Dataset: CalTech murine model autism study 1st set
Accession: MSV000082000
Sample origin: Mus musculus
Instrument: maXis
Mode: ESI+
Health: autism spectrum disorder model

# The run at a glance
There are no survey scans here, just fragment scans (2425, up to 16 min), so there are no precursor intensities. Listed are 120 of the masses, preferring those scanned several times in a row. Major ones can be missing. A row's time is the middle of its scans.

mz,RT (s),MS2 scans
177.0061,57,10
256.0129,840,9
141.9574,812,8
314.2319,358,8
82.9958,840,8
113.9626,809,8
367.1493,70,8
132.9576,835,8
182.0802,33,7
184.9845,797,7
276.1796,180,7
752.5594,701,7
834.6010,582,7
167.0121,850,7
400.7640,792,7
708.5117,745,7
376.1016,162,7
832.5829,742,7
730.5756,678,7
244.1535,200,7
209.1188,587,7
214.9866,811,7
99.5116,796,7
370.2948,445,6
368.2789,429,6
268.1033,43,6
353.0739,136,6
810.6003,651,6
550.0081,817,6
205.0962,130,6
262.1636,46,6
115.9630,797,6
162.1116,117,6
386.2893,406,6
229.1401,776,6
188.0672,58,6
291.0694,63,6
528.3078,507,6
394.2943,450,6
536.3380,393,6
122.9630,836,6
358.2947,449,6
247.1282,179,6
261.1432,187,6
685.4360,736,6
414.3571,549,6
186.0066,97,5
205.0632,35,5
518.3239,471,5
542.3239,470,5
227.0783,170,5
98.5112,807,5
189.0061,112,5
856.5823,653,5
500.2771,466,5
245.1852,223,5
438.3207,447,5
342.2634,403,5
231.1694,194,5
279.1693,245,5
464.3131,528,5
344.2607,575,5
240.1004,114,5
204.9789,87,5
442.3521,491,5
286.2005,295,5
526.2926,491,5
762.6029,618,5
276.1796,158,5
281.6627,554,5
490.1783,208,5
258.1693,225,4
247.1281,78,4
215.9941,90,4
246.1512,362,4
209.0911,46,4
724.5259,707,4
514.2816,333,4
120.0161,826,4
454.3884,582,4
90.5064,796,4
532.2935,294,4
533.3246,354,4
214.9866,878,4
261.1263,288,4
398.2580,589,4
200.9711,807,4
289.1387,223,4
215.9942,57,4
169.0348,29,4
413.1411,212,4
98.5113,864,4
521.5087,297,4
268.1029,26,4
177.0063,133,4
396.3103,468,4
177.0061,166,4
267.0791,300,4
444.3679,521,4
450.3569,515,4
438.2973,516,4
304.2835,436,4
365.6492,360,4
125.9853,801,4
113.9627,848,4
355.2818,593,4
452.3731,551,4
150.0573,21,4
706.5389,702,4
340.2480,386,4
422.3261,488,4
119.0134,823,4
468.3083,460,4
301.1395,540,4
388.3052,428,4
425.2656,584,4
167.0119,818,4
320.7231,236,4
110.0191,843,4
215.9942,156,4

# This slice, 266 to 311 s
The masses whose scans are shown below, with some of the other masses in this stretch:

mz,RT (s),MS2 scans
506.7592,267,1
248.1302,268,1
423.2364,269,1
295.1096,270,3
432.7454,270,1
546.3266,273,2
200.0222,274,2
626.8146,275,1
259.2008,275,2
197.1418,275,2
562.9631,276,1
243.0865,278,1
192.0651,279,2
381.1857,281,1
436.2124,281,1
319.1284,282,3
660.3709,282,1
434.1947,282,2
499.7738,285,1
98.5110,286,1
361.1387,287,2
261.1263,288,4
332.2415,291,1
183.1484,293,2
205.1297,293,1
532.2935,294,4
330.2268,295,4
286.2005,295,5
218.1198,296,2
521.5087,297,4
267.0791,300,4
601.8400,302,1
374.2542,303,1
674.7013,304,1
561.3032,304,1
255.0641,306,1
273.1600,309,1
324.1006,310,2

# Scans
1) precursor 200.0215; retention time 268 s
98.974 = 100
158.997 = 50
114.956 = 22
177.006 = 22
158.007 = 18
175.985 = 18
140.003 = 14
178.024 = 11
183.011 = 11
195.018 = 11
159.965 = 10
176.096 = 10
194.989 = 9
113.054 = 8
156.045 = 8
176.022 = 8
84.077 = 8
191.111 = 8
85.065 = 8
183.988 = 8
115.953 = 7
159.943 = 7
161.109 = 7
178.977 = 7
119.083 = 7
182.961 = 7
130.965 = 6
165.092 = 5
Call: Likely calcium adduct ion: CaC6H10NO4+. This scan alone may not settle the call.

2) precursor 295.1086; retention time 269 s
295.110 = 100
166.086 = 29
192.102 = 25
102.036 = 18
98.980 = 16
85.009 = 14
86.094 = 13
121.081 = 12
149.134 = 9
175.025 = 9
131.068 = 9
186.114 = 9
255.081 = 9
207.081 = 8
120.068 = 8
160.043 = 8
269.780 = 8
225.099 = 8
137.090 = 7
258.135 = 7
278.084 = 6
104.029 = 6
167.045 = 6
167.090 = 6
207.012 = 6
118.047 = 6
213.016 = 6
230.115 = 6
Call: Likely formula C14H18N2O3S ([M+H]+, ion C14H19N2O3S+). This scan alone may not settle the call.
Chance of each structure for C14H18N2O3S [M+H]+: CC1NC(C(=O)NC(Cc2ccccc2)C(=O)O)CS1 (11%); something else (89%)
Peaks: 85.009 = C4H5S+; 102.036 = C4H8NS+ (C10H11NO3 lost); 137.090 = C4H13N2O3+ (C10H6S lost); 166.086 = C9H12NO2+ (C5H7NOS lost); 167.045 = C7H7N2O3+ (C7H12S lost); 192.102 = C11H14NO2+ (C3H5NOS lost); 207.081 = C12H15OS+ (C2H4N2O2 lost); 225.099 = C14H13N2O+; 230.115 = C14H16NO2+ (H3NOS lost); 278.084 = C14H16NO3S+ (NH3 lost); 295.110 = precursor

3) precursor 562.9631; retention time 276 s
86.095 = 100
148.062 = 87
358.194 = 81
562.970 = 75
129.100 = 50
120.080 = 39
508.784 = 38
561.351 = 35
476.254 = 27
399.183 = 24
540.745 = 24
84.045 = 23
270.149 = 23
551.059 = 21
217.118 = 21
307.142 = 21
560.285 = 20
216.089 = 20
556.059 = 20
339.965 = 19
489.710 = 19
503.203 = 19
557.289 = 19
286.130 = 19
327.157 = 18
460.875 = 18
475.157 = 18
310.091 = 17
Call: Low-mass fragments fit 120.080 C8H10N+, 86.095 C5H12N+, 84.045 C4H6NO+.

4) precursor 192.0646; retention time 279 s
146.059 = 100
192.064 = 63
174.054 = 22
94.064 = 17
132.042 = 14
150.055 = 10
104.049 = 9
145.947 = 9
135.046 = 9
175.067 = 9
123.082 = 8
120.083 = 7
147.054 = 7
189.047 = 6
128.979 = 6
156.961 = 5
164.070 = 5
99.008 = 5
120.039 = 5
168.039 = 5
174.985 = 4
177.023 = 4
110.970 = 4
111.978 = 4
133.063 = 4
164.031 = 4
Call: Likely formula C10H9NO3 ([M+H]+, ion C10H10NO3+).
Peaks: 94.064 = C6H8N+ (C4H2O3 lost); 99.008 = C4H3O3+ (C6H7N lost); 104.049 = C7H6N+ (C3H4O3 lost); 133.063 = C9H9O+ (CHNO2 lost); 146.059 = C9H8NO+ (CH2O2 lost); 150.055 = C8H8NO2+ (C2H2O lost); 164.070 = C9H10NO2+ (CO lost); 174.054 = C10H8NO2+ (H2O lost); 192.064 = precursor

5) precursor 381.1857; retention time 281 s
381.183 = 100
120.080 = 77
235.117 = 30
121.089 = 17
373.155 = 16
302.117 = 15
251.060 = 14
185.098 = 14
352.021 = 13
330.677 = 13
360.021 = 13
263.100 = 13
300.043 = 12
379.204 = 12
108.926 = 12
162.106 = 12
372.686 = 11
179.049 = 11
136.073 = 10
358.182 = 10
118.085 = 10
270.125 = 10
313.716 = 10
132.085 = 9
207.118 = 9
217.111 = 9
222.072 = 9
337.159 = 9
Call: Low-mass fragments fit 120.080 C8H10N+, 118.085 C5H12NO2+.

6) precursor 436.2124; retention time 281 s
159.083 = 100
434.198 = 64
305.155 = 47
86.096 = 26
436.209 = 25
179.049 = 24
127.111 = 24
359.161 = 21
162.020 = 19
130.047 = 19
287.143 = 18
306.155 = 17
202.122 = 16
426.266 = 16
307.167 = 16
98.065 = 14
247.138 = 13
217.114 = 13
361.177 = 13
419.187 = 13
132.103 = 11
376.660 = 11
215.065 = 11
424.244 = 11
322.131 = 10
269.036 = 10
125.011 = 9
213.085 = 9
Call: Tentative composition C18H34N3O7S+. This scan alone may not settle the call.
Chance of each structure for C18H33N3O7S [M+H]+: CCC(O)CCCCCSCC(NC(=O)CCC(N)C(=O)O)C(=O)NCC(=O)O (in silico) (5%); NC(CCC(=O)NC(CSCCCCCCCCO)C(=O)NCC(=O)O)C(=O)O (in silico) (4%); Glutamyl-S-(C8H17O)-cysteinylglycine, CCCCCCCC(O)SCC(NC(=O)CCC(N)C(=O)O)C(=O)NCC(=O)O (3%); something else (88%)
Peaks: 86.096 = C5H12N+; 127.111 = C8H15O+; 159.083 = C8H15OS+; 162.020 = C5H8NO3S+; 202.122 = C13H16NO+; 213.085 = C9H13N2O4+; 215.065 = C8H11N2O5+; 307.167 = C13H27N2O4S+ (C5H7NO3 lost); 322.131 = C13H24NO6S+ (C5H10N2O lost); 359.161 = C16H27N2O5S+ (C2H7NO2 lost); 361.177 = C16H29N2O5S+ (C2H5NO2 lost); 436.209 = precursor

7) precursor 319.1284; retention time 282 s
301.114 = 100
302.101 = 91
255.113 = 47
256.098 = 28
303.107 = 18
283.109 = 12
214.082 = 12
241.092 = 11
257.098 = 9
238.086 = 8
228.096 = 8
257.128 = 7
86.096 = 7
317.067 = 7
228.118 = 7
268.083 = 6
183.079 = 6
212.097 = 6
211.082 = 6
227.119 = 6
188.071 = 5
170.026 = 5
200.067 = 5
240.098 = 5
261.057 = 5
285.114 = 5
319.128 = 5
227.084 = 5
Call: Likely formula C16H18N2O5 ([M+H]+, ion C16H19N2O5+).
Chance of each structure for C16H18N2O5 [M+H]+: C=CC1=C(C)C(=O)NC1=CC1(O)NC(=O)C(CCC(=O)O)=C1C (16%); C=CC1=C(C)C(=O)NC1(O)C=C1NC(=O)C(CCC(=O)O)=C1C (15%); C=CC1=C(C)C(O)(C=C2NC(=O)C(CCC(=O)O)=C2C)NC1=O (12%); C=CC1=C(C)C(=CC2(O)NC(=O)C(CCC(=O)O)=C2C)NC1=O (12%); something else (45%)
Peaks: 86.096 = C5H12N+; 183.079 = C13H11O+ (C3H8N2O4 lost); 188.071 = C11H10NO2+ (C5H9NO3 lost); 227.119 = C14H15N2O+ (C2H4O4 lost); 238.086 = C15H12NO2+; 255.113 = C15H15N2O2+ (CH2O2 + H2O lost); 257.128 = C15H17N2O2+ (CH2O3 lost); 301.114 = C16H17N2O4+ (H2O lost); 302.101 = C16H16NO5+ (NH3 lost); 319.128 = precursor

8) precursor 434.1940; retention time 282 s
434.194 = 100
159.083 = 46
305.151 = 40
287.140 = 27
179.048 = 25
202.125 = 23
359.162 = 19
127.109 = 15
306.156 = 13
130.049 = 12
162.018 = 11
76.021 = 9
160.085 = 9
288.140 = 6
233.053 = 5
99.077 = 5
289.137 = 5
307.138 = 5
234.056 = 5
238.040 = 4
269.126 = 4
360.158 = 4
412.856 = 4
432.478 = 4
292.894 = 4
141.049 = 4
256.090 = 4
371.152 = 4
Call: Likely formula C18H31N3O7S ([M+H]+, ion C18H32N3O7S+). Likely class: Carboxylic acids and derivatives.
Chance of each structure for C18H31N3O7S [M+H]+: CCCCCC(=O)CCSCC(NC(=O)CCC(N)C(=O)O)C(=O)NCC(=O)O (in silico) (19%); something else (81%)
Peaks: 76.021 = C2H6NS+; 130.049 = C5H8NO3+; 141.049 = C2H9N2O5+; 159.083 = C8H15OS+; 202.125 = C10H20NOS+; 233.053 = C11H9N2O4+; 234.056 = C12H12NO2S+; 256.090 = C10H14N3O5+ (C8H18O2S lost); 269.126 = C16H17N2O2+; 288.140 = C17H22NOS+; 305.151 = C13H25N2O4S+ (C5H7NO3 lost); 359.162 = C16H27N2O5S+ (C2H5NO2 lost); 360.158 = C15H26N3O5S+ (C3H6O2 lost); 434.194 = precursor

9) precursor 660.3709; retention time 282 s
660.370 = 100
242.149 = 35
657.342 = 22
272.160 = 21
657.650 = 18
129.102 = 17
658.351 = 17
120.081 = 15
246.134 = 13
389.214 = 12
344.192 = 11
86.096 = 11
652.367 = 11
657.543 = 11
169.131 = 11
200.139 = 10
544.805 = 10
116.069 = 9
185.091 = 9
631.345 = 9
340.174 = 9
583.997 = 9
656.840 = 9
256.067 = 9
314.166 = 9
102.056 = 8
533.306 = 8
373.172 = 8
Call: Low-mass fragments fit 120.081 C8H10N+, 116.069 C5H10NO2+, 86.096 C5H12N+.

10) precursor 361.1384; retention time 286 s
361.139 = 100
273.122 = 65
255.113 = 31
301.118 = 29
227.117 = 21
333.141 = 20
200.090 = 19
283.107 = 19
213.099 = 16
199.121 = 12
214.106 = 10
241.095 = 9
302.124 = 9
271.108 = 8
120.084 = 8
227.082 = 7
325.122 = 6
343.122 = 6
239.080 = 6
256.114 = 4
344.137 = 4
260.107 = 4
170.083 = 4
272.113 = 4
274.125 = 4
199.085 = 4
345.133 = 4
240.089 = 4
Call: Likely formula C18H20N2O6 ([M+H]+, ion C18H21N2O6+).
Chance of each structure for C18H20N2O6 [M+H]+: CC1=C(CCC(=O)O)C(=Cc2[nH]c(C=O)c(C)c2CCC(=O)O)NC1=O (in silico) (9%); Cc1c(-c2[nH]c(C=O)c(CCC(=O)O)c2C)[nH]c(C=O)c1CCC(=O)O (in silico) (3%); Cc1c(C=O)[nH]c(-c2[nH]c(C=O)c(C)c2CCC(=O)O)c1CCC(=O)O (in silico) (3%); something else (85%)
Peaks: 199.085 = C12H11N2O+ (C6H10O5 lost); 199.121 = C13H15N2+ (C5H6O6 lost); 200.090 = C9H14NO4+ (C9H7NO2 lost); 214.106 = C10H16NO4+ (C8H5NO2 lost); 227.117 = C14H15N2O+ (C4H6O5 lost); 239.080 = C14H11N2O2+ (C4H10O4 lost); 241.095 = C14H13N2O2+ (C4H8O4 lost); 255.113 = C15H15N2O2+ (C3H6O4 lost); 271.108 = C15H15N2O3+ (C3H6O3 lost); 272.113 = C12H18NO6+ (C6H3N lost); 273.122 = C15H17N2O3+ (C3H4O3 lost); 283.107 = C16H15N2O3+ (C2H6O3 lost); 301.118 = C16H17N2O4+ (C2H4O2 lost); 333.141 = C17H21N2O5+ (CO lost); 361.139 = precursor

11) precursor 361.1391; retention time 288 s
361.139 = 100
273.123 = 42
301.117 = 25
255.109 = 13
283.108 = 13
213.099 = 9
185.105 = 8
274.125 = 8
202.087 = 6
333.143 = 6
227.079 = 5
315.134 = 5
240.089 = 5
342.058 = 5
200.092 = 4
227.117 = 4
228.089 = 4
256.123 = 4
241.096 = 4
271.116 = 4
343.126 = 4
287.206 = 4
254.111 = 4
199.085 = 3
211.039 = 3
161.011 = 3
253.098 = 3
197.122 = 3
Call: Likely formula C18H20N2O6 ([M+H]+, ion C18H21N2O6+).
Peaks: 185.105 = C12H13N2+ (C6H8O6 lost); 199.085 = C12H11N2O+ (C6H10O5 lost); 200.092 = C9H14NO4+ (C9H7NO2 lost); 211.039 = C13H7O3+ (C5H14N2O3 lost); 227.079 = C13H11N2O2+ (C5H10O4 lost); 227.117 = C14H15N2O+ (C4H6O5 lost); 241.096 = C14H13N2O2+ (C4H8O4 lost); 273.123 = C15H17N2O3+ (C3H4O3 lost); 283.108 = C16H15N2O3+ (C2H6O3 lost); 301.117 = C16H17N2O4+ (C2H4O2 lost); 315.134 = C17H19N2O4+ (CH2O2 lost); 333.143 = C17H21N2O5+ (CO lost); 343.126 = C18H19N2O5+ (H2O lost); 361.139 = precursor

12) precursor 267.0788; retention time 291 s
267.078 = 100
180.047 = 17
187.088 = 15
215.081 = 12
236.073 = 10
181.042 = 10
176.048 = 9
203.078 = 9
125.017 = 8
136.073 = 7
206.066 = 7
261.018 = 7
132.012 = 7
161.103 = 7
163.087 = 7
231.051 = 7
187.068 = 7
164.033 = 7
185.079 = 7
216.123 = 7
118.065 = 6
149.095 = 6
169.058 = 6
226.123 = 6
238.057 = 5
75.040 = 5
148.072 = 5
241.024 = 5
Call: Tentative composition C12H15N2O3S+. This scan alone may not settle the call.
Peaks: 118.065 = C8H8N+ (C4H7NO3S lost); 125.017 = C5H5N2S+ (C7H10O3 lost); 132.012 = C4H6NO2S+ (C8H9NO lost); 136.073 = C8H10NO+ (C4H5NO2S lost); 149.095 = C10H13O+ (C2H2N2O2S lost); 163.087 = C9H11N2O+ (C3H4O2S lost); 164.033 = C8H6NO3+ (C4H9NS lost); 169.058 = C7H9N2O3+ (C5H6S lost); 180.047 = C9H10NOS+ (C3H5NO2 lost); 181.042 = C8H9N2OS+ (C4H6O2 lost); 215.081 = C12H11N2O2+; 267.078 = precursor

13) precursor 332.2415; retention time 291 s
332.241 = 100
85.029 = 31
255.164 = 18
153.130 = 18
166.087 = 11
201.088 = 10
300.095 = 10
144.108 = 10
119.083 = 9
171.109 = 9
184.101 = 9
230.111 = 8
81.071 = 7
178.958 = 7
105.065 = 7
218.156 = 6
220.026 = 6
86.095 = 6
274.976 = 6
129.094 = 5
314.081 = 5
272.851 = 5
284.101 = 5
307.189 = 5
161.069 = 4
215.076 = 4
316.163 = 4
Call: Low-mass fragments fit 86.095 C5H12N+, 85.029 C4H5O2+, 81.071 C6H9+.

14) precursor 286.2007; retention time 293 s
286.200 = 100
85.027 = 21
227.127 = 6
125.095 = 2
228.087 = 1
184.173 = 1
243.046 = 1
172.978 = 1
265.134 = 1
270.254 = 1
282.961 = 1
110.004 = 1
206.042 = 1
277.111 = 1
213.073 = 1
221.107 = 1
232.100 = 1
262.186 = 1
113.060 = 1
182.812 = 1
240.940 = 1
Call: Ion formula C15H28NO4+; adduct and structure open.
Peaks: 85.027 = C4H5O2+; 113.060 = C6H9O2+ (C9H19NO2 lost); 125.095 = C8H13O+ (C7H15NO3 lost); 227.127 = C12H19O4+ (C3H9N lost); 286.200 = precursor

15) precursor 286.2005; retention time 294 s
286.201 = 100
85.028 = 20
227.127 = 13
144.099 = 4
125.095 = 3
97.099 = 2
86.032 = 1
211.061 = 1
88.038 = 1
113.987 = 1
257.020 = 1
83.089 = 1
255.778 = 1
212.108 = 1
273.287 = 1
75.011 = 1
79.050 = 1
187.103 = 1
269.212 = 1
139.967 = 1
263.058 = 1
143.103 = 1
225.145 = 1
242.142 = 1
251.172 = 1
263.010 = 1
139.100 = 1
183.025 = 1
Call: [M+H]+ of CAR 8:1, C15H27NO4 (rule-based lipid annotation).
Peaks: 85.028 = C4H5O2+; 88.038 = C3H6NO2+ (C12H22O2 lost); 97.099 = C7H13+ (C8H15NO4 lost); 125.095 = C8H13O+ (C7H15NO3 lost); 227.127 = C12H19O4+ (C3H9N lost); 286.201 = precursor

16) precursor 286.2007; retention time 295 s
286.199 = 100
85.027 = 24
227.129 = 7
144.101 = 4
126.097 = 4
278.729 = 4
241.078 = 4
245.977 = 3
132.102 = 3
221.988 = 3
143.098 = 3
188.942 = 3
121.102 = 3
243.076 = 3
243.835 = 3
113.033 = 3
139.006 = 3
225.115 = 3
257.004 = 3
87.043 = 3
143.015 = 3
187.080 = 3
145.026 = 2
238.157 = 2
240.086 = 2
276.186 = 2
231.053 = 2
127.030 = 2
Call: Level 3: CAR 8:1 | C15H27NO4 | [M+H]+. Double-bond position and branching are not determined.
Peaks: 85.027 = C4H5O2+; 87.043 = C4H7O2+ (C11H21NO2 lost); 121.102 = C9H13+ (C6H15NO4 lost); 132.102 = C6H14NO2+ (C9H14O2 lost); 144.101 = C7H14NO2+ (C8H14O2 lost); 227.129 = C12H19O4+ (C3H9N lost); 286.199 = precursor

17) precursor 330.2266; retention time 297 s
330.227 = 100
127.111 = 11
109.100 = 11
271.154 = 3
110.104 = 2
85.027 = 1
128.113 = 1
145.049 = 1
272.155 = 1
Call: Ion formula C17H32NO5+; adduct and structure open.
Peaks: 85.027 = C4H5O2+; 109.100 = C8H13+; 127.111 = C8H15O+; 145.049 = C6H9O4+ (C11H23NO lost); 271.154 = C14H23O5+ (C3H9N lost); 330.227 = precursor

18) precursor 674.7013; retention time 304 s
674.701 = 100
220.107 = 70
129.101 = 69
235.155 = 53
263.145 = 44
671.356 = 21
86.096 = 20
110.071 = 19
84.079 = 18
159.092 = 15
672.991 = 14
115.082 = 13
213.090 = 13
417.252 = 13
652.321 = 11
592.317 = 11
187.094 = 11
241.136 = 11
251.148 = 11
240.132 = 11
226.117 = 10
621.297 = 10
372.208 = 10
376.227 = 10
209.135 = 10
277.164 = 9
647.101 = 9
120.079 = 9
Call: Low-mass fragments fit 86.096 C5H12N+, 84.079 C5H10N+.

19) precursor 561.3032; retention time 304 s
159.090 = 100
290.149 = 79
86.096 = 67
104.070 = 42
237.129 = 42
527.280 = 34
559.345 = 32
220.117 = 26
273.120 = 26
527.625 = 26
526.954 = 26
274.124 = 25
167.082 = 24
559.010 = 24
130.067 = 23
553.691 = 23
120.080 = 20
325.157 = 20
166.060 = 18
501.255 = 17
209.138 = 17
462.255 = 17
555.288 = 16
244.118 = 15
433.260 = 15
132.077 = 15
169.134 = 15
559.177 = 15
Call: Low-mass fragments fit 120.080 C8H10N+, 104.070 C4H10NO2+, 86.096 C5H12N+.

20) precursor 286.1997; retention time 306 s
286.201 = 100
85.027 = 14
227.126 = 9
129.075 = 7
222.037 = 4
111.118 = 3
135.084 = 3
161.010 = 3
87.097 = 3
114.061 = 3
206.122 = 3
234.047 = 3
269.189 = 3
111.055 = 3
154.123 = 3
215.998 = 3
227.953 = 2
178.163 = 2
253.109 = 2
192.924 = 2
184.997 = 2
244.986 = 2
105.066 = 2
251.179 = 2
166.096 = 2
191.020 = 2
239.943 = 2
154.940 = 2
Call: acylcarnitine; CAR 8:1; C15H27NO4; [M+H]+.
Peaks: 85.027 = C4H5O2+; 154.123 = C9H16NO+ (C6H12O3 lost); 227.126 = C12H19O4+ (C3H9N lost); 286.201 = precursor

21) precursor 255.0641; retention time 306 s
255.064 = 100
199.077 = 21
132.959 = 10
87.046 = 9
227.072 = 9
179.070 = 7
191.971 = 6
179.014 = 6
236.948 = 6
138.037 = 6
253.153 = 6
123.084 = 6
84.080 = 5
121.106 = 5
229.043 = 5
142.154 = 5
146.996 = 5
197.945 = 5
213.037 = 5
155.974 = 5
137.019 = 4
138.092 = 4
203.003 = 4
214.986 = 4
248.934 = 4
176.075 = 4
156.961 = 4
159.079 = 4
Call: Low-mass fragments fit 138.092 C8H12NO+, 84.080 C5H10N+.

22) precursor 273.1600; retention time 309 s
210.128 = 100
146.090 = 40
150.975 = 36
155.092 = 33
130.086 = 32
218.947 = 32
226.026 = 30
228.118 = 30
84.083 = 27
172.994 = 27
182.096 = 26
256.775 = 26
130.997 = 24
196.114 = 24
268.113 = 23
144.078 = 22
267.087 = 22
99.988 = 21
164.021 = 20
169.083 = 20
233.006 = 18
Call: Precursor loses C3H9NO2 to 182.096.

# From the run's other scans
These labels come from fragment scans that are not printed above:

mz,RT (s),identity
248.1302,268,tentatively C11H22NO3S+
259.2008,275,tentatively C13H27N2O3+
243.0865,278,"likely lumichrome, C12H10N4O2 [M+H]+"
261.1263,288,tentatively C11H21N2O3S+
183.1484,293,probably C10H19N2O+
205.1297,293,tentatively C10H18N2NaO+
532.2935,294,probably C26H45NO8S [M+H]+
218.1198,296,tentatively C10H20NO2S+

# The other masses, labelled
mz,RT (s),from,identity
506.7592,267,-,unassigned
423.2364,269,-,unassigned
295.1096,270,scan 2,probably C14H18N2O3S [M+H]+
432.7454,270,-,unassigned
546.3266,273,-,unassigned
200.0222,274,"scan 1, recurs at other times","probably a calcium adduct ion (perhaps background, or a peak's tail)"
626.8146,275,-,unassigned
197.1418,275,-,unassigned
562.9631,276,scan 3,unassigned
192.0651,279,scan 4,probably C10H9NO3 [M+H]+
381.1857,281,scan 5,unassigned
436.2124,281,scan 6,tentatively C18H34N3O7S+
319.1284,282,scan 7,probably C16H18N2O5 [M+H]+
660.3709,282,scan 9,unassigned
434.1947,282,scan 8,probably C18H31N3O7S [M+H]+
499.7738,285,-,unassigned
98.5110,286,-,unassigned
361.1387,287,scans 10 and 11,probably C18H20N2O6 [M+H]+
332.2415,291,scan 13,unassigned
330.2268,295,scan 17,C17H32NO5+
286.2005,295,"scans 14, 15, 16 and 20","CAR 8:1, C15H27NO4 [M+H]+"
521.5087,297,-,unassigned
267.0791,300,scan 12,tentatively C12H15N2O3S+
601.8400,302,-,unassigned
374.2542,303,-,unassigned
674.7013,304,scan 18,unassigned
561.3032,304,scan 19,unassigned
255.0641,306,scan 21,unassigned
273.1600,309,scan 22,unassigned
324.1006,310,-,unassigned